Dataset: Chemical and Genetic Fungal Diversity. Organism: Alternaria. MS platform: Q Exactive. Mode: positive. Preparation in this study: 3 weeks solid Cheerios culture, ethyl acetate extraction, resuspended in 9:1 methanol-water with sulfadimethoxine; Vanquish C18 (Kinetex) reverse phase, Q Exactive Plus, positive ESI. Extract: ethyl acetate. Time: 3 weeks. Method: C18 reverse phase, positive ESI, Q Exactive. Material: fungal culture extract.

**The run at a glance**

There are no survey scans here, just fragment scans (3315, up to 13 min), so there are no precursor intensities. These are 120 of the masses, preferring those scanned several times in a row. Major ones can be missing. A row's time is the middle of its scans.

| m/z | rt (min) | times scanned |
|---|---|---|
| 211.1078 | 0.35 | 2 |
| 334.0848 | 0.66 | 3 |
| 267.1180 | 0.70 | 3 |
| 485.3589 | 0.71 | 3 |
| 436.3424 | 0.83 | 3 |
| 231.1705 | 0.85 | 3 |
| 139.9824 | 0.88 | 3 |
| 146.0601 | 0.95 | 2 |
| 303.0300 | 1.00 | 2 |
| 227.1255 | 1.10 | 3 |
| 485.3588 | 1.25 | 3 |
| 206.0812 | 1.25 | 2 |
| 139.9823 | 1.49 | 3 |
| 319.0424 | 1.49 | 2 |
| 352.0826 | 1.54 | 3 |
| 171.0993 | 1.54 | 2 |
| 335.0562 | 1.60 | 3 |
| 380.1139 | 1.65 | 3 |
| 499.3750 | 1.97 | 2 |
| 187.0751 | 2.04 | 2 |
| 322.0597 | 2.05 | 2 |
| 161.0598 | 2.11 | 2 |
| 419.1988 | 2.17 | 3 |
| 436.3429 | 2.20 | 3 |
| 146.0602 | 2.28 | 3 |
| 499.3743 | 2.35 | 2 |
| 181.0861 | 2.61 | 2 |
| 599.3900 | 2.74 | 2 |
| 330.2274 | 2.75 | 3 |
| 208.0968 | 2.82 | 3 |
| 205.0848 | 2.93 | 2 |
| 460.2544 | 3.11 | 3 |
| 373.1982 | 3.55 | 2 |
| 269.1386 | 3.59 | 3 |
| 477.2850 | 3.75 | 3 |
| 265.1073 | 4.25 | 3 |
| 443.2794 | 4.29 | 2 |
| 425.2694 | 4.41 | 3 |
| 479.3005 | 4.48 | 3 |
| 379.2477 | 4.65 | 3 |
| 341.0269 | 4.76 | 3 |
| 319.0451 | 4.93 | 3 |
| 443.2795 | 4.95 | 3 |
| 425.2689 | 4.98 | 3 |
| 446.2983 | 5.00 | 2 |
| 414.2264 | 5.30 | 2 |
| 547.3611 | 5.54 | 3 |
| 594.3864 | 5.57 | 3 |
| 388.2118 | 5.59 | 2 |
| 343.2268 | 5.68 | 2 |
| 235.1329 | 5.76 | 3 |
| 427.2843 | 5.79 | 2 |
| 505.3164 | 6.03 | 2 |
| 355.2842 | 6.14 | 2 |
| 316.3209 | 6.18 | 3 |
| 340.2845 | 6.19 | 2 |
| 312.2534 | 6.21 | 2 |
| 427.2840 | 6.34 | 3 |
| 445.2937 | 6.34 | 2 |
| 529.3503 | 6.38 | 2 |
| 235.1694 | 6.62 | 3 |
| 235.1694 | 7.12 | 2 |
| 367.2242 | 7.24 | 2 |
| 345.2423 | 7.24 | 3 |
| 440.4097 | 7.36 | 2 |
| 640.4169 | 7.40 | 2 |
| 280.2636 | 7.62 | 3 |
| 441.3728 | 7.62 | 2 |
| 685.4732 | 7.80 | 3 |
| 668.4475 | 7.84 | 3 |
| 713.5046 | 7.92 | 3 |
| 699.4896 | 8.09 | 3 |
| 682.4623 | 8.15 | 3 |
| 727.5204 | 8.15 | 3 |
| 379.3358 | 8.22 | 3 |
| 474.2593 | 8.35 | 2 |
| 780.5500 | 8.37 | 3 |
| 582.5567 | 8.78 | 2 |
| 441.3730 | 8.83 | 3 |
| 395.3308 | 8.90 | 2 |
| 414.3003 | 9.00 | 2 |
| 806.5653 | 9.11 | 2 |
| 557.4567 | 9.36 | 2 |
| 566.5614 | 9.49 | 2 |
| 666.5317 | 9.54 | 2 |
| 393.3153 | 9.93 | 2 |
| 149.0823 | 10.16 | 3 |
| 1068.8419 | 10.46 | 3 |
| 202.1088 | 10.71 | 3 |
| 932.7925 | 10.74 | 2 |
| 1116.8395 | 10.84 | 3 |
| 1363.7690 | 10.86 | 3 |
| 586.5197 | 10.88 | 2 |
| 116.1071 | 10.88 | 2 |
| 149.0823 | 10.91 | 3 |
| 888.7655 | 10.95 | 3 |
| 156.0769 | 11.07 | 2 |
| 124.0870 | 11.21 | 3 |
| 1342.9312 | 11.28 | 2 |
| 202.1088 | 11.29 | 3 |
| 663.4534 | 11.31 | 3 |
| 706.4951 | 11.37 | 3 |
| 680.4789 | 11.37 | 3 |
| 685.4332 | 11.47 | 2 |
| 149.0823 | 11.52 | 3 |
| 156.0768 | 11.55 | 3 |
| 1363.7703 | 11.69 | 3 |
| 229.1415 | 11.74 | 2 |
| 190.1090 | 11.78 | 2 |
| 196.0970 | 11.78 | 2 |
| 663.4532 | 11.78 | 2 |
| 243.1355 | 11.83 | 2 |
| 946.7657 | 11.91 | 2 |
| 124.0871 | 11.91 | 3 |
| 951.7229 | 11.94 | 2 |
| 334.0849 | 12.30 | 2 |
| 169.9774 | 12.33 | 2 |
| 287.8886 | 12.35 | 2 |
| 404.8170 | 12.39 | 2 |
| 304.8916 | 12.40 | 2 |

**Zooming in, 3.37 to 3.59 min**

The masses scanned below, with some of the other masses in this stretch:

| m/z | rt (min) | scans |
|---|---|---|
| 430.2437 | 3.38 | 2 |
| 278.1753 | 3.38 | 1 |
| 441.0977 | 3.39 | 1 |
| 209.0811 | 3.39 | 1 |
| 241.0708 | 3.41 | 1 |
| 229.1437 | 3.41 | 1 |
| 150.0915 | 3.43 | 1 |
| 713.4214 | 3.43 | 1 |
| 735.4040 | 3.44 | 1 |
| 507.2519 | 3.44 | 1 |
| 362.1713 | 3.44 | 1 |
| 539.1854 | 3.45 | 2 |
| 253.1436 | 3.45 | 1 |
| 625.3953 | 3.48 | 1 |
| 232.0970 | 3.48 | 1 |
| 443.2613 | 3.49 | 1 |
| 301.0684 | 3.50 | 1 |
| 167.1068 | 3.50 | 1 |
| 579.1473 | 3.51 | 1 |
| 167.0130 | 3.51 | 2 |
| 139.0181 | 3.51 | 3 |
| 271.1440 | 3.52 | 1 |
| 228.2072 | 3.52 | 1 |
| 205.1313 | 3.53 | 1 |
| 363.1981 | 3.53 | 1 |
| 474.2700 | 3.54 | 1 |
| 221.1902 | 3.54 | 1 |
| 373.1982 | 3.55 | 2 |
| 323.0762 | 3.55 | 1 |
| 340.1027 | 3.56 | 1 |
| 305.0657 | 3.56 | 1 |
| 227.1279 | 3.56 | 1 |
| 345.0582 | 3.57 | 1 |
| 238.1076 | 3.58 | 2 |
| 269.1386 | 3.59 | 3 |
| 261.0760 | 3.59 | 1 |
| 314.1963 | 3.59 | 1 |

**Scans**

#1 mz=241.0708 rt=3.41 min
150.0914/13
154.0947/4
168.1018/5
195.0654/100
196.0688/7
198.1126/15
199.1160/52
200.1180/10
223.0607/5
C11H13O6+; most likely C11H12O6 as [M+H]+. No structure assigned. Confidence 0.79.
Peak assignments: 195.0654: C10H11O4+ (CH2O2 lost) | 223.0607: C11H11O5+ (H2O lost)

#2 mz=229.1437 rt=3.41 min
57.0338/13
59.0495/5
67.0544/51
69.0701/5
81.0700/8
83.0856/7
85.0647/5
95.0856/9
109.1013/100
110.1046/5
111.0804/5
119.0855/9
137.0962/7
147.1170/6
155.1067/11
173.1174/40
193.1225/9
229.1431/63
C12H21O4+; most likely C12H20O4 as [M+H]+. No structure assigned. Confidence 0.94.
Peak assignments: 57.0338: C3H5O+ (C9H16O3 lost) | 59.0495: C3H7O+ (C9H14O3 lost) | 67.0544: C5H7+ (C7H14O4 lost) | 69.0701: C5H9+ (C7H12O4 lost) | 81.0700: C6H9+ (C6H12O4 lost) | 83.0856: C6H11+ (C6H10O4 lost) | 85.0647: C5H9O+ (C7H12O3 lost) | 95.0856: C7H11+ (C5H10O4 lost) | 109.1013: C8H13+ (C4H8O4 lost) | 111.0804: C7H11O+ (C5H10O3 lost) | 119.0855: C9H11+ | 137.0962: C9H13O+ (C3H8O3 lost) | 147.1170: C11H15+ | 155.1067: C9H15O2+ (C3H6O2 lost) | 173.1174: C9H17O3+ (C3H4O lost) | 193.1225: C12H17O2+ (2 H2O lost) | 229.1431: C12H21O4+ (precursor)

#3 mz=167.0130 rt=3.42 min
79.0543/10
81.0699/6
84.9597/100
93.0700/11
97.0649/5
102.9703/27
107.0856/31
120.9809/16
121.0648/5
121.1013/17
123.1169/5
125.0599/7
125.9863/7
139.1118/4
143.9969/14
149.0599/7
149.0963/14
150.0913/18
Probably not a sample metabolite as such: calcium adduct ion, CaC5H7N2O2+. Confidence 0.54.

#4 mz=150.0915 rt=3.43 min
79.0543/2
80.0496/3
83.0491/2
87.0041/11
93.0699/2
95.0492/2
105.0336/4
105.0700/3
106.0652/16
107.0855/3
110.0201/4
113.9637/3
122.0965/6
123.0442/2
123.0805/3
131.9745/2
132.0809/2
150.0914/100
Ion formula C9H12NO+; adduct and structure open. Confidence 0.99.
Peak assignments: 79.0543: C6H7+ (C3H5NO lost) | 80.0496: C5H6N+ (C4H6O lost) | 83.0491: C5H7O+ (C4H5N lost) | 93.0699: C7H9+ (C2H3NO lost) | 95.0492: C6H7O+ (C3H5N lost) | 105.0336: C7H5O+ (C2H7N lost) | 105.0700: C8H9+ (CH3NO lost) | 106.0652: C7H8N+ (C2H4O lost) | 107.0855: C8H11+ (HNCO lost) | 122.0965: C8H12N+ (CO lost) | 123.0805: C8H11O+ (HCN lost) | 132.0809: C9H10N+ (H2O lost) | 150.0914: C9H12NO+ (precursor)

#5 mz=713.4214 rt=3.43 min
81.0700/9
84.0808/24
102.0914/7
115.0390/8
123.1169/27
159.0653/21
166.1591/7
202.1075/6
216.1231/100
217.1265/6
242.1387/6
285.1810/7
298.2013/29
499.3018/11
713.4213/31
Tentative composition C36H61N2O12+. Confidence 0.67.
Peak assignments: 81.0700: C6H9+ | 84.0808: C5H10N+ | 102.0914: C5H12NO+ | 115.0390: C5H7O3+ | 123.1169: C9H15+ | 159.0653: C7H11O4+ | 166.1591: C11H20N+ | 202.1075: C9H16NO4+ | 216.1231: C10H18NO4+ | 242.1387: C12H20NO4+ | 285.1810: C14H25N2O4+ | 298.2013: C16H28NO4+ | 499.3018: C25H43N2O8+ | 713.4213: C36H61N2O12+ (precursor)

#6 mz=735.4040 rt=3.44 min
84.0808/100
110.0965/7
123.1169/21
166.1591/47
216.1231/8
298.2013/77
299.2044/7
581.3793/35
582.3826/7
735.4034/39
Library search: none. No formula scored well. Fragments with one fitting formula: 166.1591 C11H20N+, 123.1169 C9H15+, 110.0965 C7H12N+, 84.0808 C5H10N+. Possible markers: 84.0808 (lysine or pipecolate immonium).

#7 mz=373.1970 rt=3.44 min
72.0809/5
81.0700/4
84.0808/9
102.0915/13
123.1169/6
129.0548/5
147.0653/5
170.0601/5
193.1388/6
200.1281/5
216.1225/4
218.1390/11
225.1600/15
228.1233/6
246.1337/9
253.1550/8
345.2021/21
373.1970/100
Ion formula C17H29N2O7+; adduct and structure open. Confidence 0.93.
Peak assignments: 72.0809: C4H10N+ | 81.0700: C6H9+ | 84.0808: C5H10N+ | 102.0915: C5H12NO+ | 123.1169: C9H15+ | 129.0548: C6H9O3+ | 147.0653: C6H11O4+ | 170.0601: C11H8NO+ | 200.1281: C10H18NO3+ (C7H11NO4 lost) | 216.1225: C10H18NO4+ (C7H11NO3 lost) | 218.1390: C10H20NO4+ (C7H9NO3 lost) | 225.1600: C12H21N2O2+ (C5H8O5 lost) | 228.1233: C11H18NO4+ (C6H11NO3 lost) | 246.1337: C11H20NO5+ (C6H9NO2 lost) | 253.1550: C13H21N2O3+ (C4H8O4 lost) | 345.2021: C16H29N2O6+ (CO lost) | 373.1970: C17H29N2O7+ (precursor)

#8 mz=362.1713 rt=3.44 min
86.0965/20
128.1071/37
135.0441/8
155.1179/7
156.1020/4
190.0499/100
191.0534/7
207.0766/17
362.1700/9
Tentative composition C18H24N3O5+. Confidence 0.51.
Peak assignments: 86.0965: C5H12N+ | 128.1071: C7H14NO+ | 135.0441: C8H7O2+ | 155.1179: C8H15N2O+ | 156.1020: C8H14NO2+ | 190.0499: C10H8NO3+ (C8H16N2O2 lost) | 207.0766: C10H11N2O3+ (C8H13NO2 lost) | 362.1700: C18H24N3O5+ (precursor)

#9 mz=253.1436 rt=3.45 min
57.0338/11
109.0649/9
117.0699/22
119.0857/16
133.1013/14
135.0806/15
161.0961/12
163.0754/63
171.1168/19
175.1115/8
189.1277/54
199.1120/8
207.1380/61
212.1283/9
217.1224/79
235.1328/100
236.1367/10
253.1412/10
C14H21O4+; most likely C14H20O4 as [M+H]+. No structure assigned. Confidence 0.98.
Peak assignments: 57.0338: C3H5O+ (C11H16O3 lost) | 109.0649: C7H9O+ (C7H12O3 lost) | 117.0699: C9H9+ (C5H12O4 lost) | 119.0857: C9H11+ (C5H10O4 lost) | 133.1013: C10H13+ (C4H8O4 lost) | 135.0806: C9H11O+ (C5H10O3 lost) | 161.0961: C11H13O+ (C3H8O3 lost) | 163.0754: C10H11O2+ (C4H10O2 lost) | 171.1168: C13H15+ | 175.1115: C12H15O+ (C2H6O3 lost) | 189.1277: C13H17O+ (CH2O2 + H2O lost) | 199.1120: C14H15O+ (3 H2O lost) | 207.1380: C13H19O2+ (CH2O2 lost) | 217.1224: C14H17O2+ (2 H2O lost) | 235.1328: C14H19O3+ (H2O lost) | 253.1412: C14H21O4+ (precursor)

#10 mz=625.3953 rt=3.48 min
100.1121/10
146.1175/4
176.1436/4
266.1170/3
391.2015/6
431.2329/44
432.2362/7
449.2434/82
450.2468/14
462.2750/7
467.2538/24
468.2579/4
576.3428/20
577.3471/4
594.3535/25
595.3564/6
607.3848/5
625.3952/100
C35H53N4O6+; most likely C35H52N4O6 as [M+H]+. No structure assigned. Confidence 0.83. Likely class: Carboxylic acids and derivatives.
Possible structures for C35H52N4O6 [M+H]+ (probability): Citrinadin A, CNC12CN3C(C)CC(OC(=O)C(C(C)C)N(C)C)CC3CC1(O)C(C)(C)C1(C2)C(=O)Nc2c(C(=O)C3OC3(C)C)cccc21, p=0.43 | CCC(C)C(NC)C(=O)OC1CC(C)N2CC3(NC)CC4(C(=O)Nc5c(C(=O)C6OC6(C)C)cccc54)C(C)(C)C3(O)CC2C1 (in silico), p=0.03 | not listed, p=0.54
Peak assignments: 100.1121: C6H14N+ | 146.1175: C7H16NO2+ | 176.1436: C12H18N+ | 266.1170: C17H16NO2+ | 391.2015: C24H27N2O3+ | 449.2434: C27H33N2O4+ (C8H20N2O2 lost) | 462.2750: C28H36N3O3+ (C7H17NO3 lost) | 467.2538: C27H35N2O5+ (C8H18N2O lost) | 576.3428: C34H46N3O5+ | 594.3535: C34H48N3O6+ (CH5N lost) | 607.3848: C35H51N4O5+ (H2O lost) | 625.3952: C35H53N4O6+ (precursor)

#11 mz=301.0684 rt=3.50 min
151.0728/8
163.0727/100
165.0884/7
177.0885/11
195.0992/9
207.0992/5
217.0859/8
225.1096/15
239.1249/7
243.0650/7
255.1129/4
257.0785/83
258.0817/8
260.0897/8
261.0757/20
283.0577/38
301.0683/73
C14H14NaO6+; most likely C14H14O6 as [M+Na]+. No structure assigned. Confidence 0.86.
Peak assignments: 217.0859: C13H13O3+ (CHNaO3 lost) | 243.0650: C14H11O4+ | 257.0785: C13H14NaO4+ (CO2 lost) | 261.0757: C14H13O5+ (HNaO lost) | 283.0577: C14H12NaO5+ (H2O lost) | 301.0683: C14H14NaO6+ (precursor)

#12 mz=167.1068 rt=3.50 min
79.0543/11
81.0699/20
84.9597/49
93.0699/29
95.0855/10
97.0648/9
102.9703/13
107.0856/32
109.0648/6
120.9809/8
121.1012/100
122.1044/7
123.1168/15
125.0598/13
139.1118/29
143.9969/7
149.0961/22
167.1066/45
Ion formula C10H15O2+; adduct and structure open. Confidence 1.00.
Peak assignments: 79.0543: C6H7+ (C4H8O2 lost) | 81.0699: C6H9+ (C4H6O2 lost) | 93.0699: C7H9+ (C3H6O2 lost) | 95.0855: C7H11+ (C3H4O2 lost) | 97.0648: C6H9O+ (C4H6O lost) | 107.0856: C8H11+ (C2H4O2 lost) | 109.0648: C7H9O+ (C3H6O lost) | 121.1012: C9H13+ (CH2O2 lost) | 123.1168: C9H15+ (CO2 lost) | 125.0598: C7H9O2+ (C3H6 lost) | 139.1118: C9H15O+ (CO lost) | 149.0961: C10H13O+ (H2O lost) | 167.1066: C10H15O2+ (precursor)

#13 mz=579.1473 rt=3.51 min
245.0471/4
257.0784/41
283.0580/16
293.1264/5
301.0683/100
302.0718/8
Comes out with scan 11, and the two masses fit one molecule, C14H14O6, as [M+Na]+ there and [2M+Na]+ here. The ion is then C28H28NaO12+.
Peak assignments: 257.0784: C13H14NaO4+ | 283.0580: C14H12NaO5+ | 301.0683: C14H14NaO6+

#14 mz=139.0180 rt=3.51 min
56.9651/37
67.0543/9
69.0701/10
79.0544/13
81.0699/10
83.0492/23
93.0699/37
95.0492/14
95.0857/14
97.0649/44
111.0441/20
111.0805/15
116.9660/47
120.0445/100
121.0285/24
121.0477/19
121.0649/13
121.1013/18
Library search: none. No formula scored well.

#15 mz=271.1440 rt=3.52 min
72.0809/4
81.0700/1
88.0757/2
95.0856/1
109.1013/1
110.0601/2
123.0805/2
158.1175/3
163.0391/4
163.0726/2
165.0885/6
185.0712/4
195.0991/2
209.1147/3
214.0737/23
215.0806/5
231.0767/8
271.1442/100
[M+H]+ of C16H18N2O2, probably Quinolactacin A, CCC(C)C1N=C(O)c2c1n(C)c1ccccc1c2=O. A better scan would help confirm this. Confidence 0.74.
Possible structures for C16H18N2O2 [M+H]+ (probability): Quinolactacin A, CCC(C)C1N=C(O)c2c1n(C)c1ccccc1c2=O, p=0.74 | Quinocitrinine B, CCC(C)C1NC(=O)c2cc3ccc(=O)cc-3n(C)c21, p=0.07 | not listed, p=0.19
Peak assignments: 72.0809: C4H10N+ (C12H9NO2 lost) | 81.0700: C6H9+ (C10H10N2O2 lost) | 88.0757: C4H10NO+ (C12H9NO lost) | 95.0856: C7H11+ (C9H8N2O2 lost) | 109.1013: C8H13+ (C8H6N2O2 lost) | 110.0601: C6H8NO+ (C10H11NO lost) | 123.0805: C8H11O+ (C8H8N2O lost) | 185.0712: C11H9N2O+ (C5H10O lost) | 214.0737: C12H10N2O2+• | 215.0806: C12H11N2O2+ (*C1N=C(O)c2c1n(C)c1ccccc1c2=O) | 271.1442: C16H19N2O2+ (precursor)

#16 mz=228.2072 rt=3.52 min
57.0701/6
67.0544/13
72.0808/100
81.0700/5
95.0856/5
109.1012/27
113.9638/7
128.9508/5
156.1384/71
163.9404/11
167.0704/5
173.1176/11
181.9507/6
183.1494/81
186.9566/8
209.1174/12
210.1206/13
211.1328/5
Ion formula C12H26N3O+; adduct and structure open. A better scan would help confirm this. Confidence 0.94.
Peak assignments: 57.0701: C4H9+ (C8H17N3O lost) | 67.0544: C5H7+ (C7H19N3O lost) | 72.0808: C4H10N+ (C8H16N2O lost) | 81.0700: C6H9+ (C6H17N3O lost) | 95.0856: C7H11+ (C5H15N3O lost) | 109.1012: C8H13+ (C4H13N3O lost) | 156.1384: C9H18NO+ (C3H8N2 lost) | 183.1494: C10H19N2O+ (C2H7N lost)

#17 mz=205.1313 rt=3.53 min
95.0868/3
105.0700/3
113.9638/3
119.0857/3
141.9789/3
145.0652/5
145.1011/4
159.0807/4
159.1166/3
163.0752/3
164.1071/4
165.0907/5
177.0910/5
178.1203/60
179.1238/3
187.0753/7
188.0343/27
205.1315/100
Tentative composition C10H18N2NaO+. A better scan would help confirm this. Confidence 0.83.
Peak assignments: 105.0700: C8H9+ | 119.0857: C9H11+ | 164.1071: C10H14NO+ | 178.1203: C9H17NNaO+ (HCN lost) | 205.1315: C10H18N2NaO+ (precursor)

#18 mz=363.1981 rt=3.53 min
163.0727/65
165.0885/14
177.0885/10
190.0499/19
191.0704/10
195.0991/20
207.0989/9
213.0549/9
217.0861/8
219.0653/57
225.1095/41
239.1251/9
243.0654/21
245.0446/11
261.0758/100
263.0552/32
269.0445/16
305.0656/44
Ion formula C13H27N6O6+; adduct and structure open. A better scan would help confirm this.

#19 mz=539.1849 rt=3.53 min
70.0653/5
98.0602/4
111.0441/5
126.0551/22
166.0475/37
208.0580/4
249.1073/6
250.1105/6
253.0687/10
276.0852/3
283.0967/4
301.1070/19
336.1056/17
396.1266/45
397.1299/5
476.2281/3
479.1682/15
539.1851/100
Tentative composition C22H32N2NaO12+. Confidence 0.69.
Possible structures for C22H32N2O12 [M+Na]+ (probability): CC(=O)OC(COC(=O)CN1CCCC1=O)C(O)C(O)C(COC(=O)CN1CCCC1=O)OC(C)=O (in silico), p=0.04 | CC(=O)OCC(OC(=O)CN1CCCC1=O)C(O)C(O)C(COC(C)=O)OC(=O)CN1CCCC1=O (in silico), p=0.04 | CC(=O)OCC(OC(=O)C1CCCN1C=O)C(O)C(O)C(COC(C)=O)OC(=O)C1CCCN1C=O (in silico), p=0.03 | not listed, p=0.89
Peak assignments: 70.0653: C4H8N+ | 98.0602: C5H8NO+ | 111.0441: C6H7O2+ | 126.0551: C6H8NO2+ | 166.0475: C6H9NNaO3+ | 208.0580: C8H11NNaO4+ | 249.1073: C9H17N2O6+ | 250.1105: C16H14N2O+• | 253.0687: C10H14NaO6+ | 276.0852: C12H15NNaO5+ | 283.0967: C17H15O4+ | 301.1070: C17H17O5+ | 336.1056: C14H19NNaO7+ | 396.1266: C16H23NNaO9+ (C6H9NO3 lost) | 539.1851: C22H32N2NaO12+ (precursor)

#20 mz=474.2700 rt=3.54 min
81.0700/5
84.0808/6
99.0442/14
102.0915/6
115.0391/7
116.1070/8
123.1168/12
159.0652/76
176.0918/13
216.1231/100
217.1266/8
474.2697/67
Tentative composition C23H40NO9+. A better scan would help confirm this. Confidence 0.79.
Peak assignments: 81.0700: C6H9+ | 84.0808: C5H10N+ | 99.0442: C5H7O2+ | 102.0915: C5H12NO+ | 115.0391: C5H7O3+ | 116.1070: C6H14NO+ | 123.1168: C9H15+ | 159.0652: C7H11O4+ | 176.0918: C7H14NO4+ | 216.1231: C10H18NO4+ | 474.2697: C23H40NO9+ (precursor)

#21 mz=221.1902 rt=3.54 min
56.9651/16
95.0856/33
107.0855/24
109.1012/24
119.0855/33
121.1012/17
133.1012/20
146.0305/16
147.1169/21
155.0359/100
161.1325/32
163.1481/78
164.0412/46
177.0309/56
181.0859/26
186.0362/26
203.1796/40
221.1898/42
Ion formula C15H25O+; adduct and structure open. Confidence 1.00.
Peak assignments: 95.0856: C7H11+ (C8H14O lost) | 107.0855: C8H11+ (C7H14O lost) | 109.1012: C8H13+ (C7H12O lost) | 119.0855: C9H11+ (C6H14O lost) | 121.1012: C9H13+ (C6H12O lost) | 133.1012: C10H13+ (C5H12O lost) | 147.1169: C11H15+ (C4H10O lost) | 161.1325: C12H17+ (C3H8O lost) | 163.1481: C12H19+ (C3H6O lost) | 203.1796: C15H23+ (H2O lost) | 221.1898: C15H25O+ (precursor)

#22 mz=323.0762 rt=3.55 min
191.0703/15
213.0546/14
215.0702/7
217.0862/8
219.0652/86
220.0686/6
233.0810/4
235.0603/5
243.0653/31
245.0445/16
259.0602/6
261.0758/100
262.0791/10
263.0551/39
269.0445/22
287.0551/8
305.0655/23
C15H15O8+; most likely C15H14O8 as [M+H]+. No structure assigned. Confidence 0.99.
Possible structures for C15H14O8 [M+H]+ (probability): COc1cc(O)c(C(=O)O)c(C2=CC(=O)OC2(C)CC(=O)O)c1, p=0.32 | COc1cc(O)c2c(c1)C1(CC(=O)O)OC(=O)CC1(C)OC2=O, p=0.08 | COc1cc(O)c2c(c1)C(=CC(=O)O)C(C)(CC(=O)O)OC2=O, p=0.06 | not listed, p=0.54
Peak assignments: 191.0703: C11H11O3+ (C4H4O5 lost) | 213.0546: C13H9O3+ (C2H6O5 lost) | 215.0702: C13H11O3+ (C2H4O5 lost) | 217.0862: C13H13O3+ (C2H2O5 lost) | 219.0652: C12H11O4+ (C3H4O4 lost) | 233.0810: C13H13O4+ (C2H2O4 lost) | 235.0603: C12H11O5+ (C3H4O3 lost) | 243.0653: C14H11O4+ (CH4O4 lost) | 245.0445: C13H9O5+ (C2H6O3 lost) | 259.0602: C14H11O5+ (CH2O2 + H2O lost) | 261.0758: C14H13O5+ (CH2O3 lost) | 263.0551: C13H11O6+ (C2H4O2 lost) | 269.0445: C15H9O5+ (3 H2O lost) | 287.0551: C15H11O6+ (2 H2O lost) | 305.0655: C15H13O7+ (H2O lost)

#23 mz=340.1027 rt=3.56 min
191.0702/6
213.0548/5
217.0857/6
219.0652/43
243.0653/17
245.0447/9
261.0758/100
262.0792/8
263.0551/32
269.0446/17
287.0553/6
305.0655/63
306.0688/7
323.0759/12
Appears at about the same time as scan 22, and the two masses fit one molecule, C15H14O8, as [M+H]+ there and [M+NH4]+ here. The ion is then C15H18NO8+.
Possible structures for C15H14O8 [M+NH4]+ (probability): COc1cc(O)c(C(=O)O)c(C2=CC(=O)OC2(C)CC(=O)O)c1, p=0.30 | COc1cc(O)c2c(c1)C1(CC(=O)O)OC(=O)CC1(C)OC2=O, p=0.16 | COc1cc(O)c2c(c1)C(=CC(=O)O)C(C)(CC(=O)O)OC2=O, p=0.14 | COc1cc(O)c2c(c1)C1(CC(=O)OC1(C)CC(=O)O)OC2=O, p=0.06 | not listed, p=0.34
Peak assignments: 191.0702: C11H11O3+ (C4H7NO5 lost) | 213.0548: C13H9O3+ | 217.0857: C13H13O3+ (C2H5NO5 lost) | 219.0652: C12H11O4+ (C3H7NO4 lost) | 243.0653: C14H11O4+ | 245.0447: C13H9O5+ | 261.0758: C14H13O5+ (CH5NO3 lost) | 263.0551: C13H11O6+ (C2H7NO2 lost) | 269.0446: C15H9O5+ | 287.0553: C15H11O6+ (2 H2O + NH3 lost) | 305.0655: C15H13O7+ (H2O + NH3 lost) | 323.0759: C15H15O8+ (NH3 lost)

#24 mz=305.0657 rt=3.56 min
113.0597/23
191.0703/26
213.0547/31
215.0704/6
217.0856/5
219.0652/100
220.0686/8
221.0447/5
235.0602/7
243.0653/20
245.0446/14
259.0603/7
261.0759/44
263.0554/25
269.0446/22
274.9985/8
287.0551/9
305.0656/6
Elutes with scan 22, and the two masses fit one molecule, C15H14O8, as [M+H]+ there and [M+H-H2O]+ here. That would make the ion C15H13O7+.
Peak assignments: 191.0703: C11H11O3+ (C4H2O4 lost) | 213.0547: C13H9O3+ (C2H4O4 lost) | 215.0704: C13H11O3+ (C2H2O4 lost) | 217.0856: C13H13O3+ (C2O4 lost) | 219.0652: C12H11O4+ (C3H2O3 lost) | 221.0447: C11H9O5+ (C4H4O2 lost) | 235.0602: C12H11O5+ (C3H2O2 lost) | 243.0653: C14H11O4+ (CH2O3 lost) | 245.0446: C13H9O5+ (C2H4O2 lost) | 259.0603: C14H11O5+ (CH2O2 lost) | 261.0759: C14H13O5+ (CO2 lost) | 263.0554: C13H11O6+ (C2H2O lost) | 269.0446: C15H9O5+ (2 H2O lost) | 287.0551: C15H11O6+ (H2O lost) | 305.0656: C15H13O7+ (precursor)

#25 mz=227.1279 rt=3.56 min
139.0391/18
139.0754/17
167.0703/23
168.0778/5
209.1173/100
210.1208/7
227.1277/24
C12H19O4+; most likely C12H18O4 as [M+H]+. No structure assigned. Confidence 1.00. Likely class: Pyrans.
Possible structures for C12H18O4 [M+H]+ (probability): Scopupyrone, COc1cc(C(C)CC(C)O)oc(=O)c1C, p=0.31 | not listed, p=0.69
Peak assignments: 139.0391: C7H7O3+ (C5H12O lost) | 139.0754: C8H11O2+ (C4H8O2 lost) | 167.0703: C9H11O3+ (C3H8O lost) | 209.1173: C12H17O3+ (H2O lost) | 227.1277: C12H19O4+ (precursor)

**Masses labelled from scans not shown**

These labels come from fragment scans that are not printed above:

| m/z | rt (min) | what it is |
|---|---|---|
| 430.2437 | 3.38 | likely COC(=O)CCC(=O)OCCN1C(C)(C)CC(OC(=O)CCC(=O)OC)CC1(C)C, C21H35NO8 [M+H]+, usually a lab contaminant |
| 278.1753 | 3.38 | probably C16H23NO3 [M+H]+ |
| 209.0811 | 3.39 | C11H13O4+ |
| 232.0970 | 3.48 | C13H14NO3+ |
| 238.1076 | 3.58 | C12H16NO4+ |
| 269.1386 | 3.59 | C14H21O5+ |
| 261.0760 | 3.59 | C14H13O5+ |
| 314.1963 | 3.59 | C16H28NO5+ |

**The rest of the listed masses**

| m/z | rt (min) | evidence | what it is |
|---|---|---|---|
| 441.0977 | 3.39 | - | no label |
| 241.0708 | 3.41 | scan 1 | probably C11H12O6 [M+H]+ |
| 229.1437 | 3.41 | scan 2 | probably C12H20O4 [M+H]+ |
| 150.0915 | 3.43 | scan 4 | C9H12NO+ |
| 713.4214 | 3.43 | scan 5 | tentatively C36H61N2O12+ |
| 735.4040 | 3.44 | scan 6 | no label |
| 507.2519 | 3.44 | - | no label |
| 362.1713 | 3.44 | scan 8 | tentatively C18H24N3O5+ |
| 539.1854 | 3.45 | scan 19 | tentatively C22H32N2NaO12+ |
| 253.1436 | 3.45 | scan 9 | probably C14H20O4 [M+H]+ |
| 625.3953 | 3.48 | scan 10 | probably C35H52N4O6 [M+H]+ |
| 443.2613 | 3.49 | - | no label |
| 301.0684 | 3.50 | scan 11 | probably C14H14O6 [M+Na]+ |
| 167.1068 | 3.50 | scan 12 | C10H15O2+ |
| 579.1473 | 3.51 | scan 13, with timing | probably [2M+Na]+ of the molecule that gives 301.0684 (C14H14O6) |
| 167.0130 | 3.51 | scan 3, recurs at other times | probably a calcium adduct ion (perhaps background, or a peak's tail) |
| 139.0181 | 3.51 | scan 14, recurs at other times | no label (perhaps background, or a peak's tail) |
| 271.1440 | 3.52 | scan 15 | likely Quinolactacin A, C16H18N2O2 [M+H]+ |
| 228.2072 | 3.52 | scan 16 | probably C12H26N3O+ |
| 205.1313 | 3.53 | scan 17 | tentatively C10H18N2NaO+ |
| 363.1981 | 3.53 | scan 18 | probably C13H27N6O6+ |
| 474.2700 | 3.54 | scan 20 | tentatively C23H40NO9+ |
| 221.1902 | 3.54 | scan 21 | C15H25O+ |
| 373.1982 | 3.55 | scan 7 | C17H29N2O7+ |
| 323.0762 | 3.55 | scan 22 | probably C15H14O8 [M+H]+ |
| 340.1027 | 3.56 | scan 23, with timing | probably [M+NH4]+ of the molecule that gives 323.0762 (C15H14O8) |
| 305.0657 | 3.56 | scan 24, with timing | probably [M+H-H2O]+ of the molecule that gives 323.0762 (C15H14O8) |
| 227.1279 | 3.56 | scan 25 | probably C12H18O4 [M+H]+ |
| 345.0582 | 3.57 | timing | probably [M+Na]+ of the molecule that gives 323.0762 (C15H14O8) |

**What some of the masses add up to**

- At 3.50 min, 2 masses probably come from one molecule, C14H14O6: 301.0684 [M+Na]+ and 579.1473 [2M+Na]+.
- At 3.55 min, 4 masses probably come from one molecule, C15H14O8: 323.0762 [M+H]+, 345.0582 [M+Na]+, 340.1027 [M+NH4]+ and 305.0657 [M+H-H2O]+.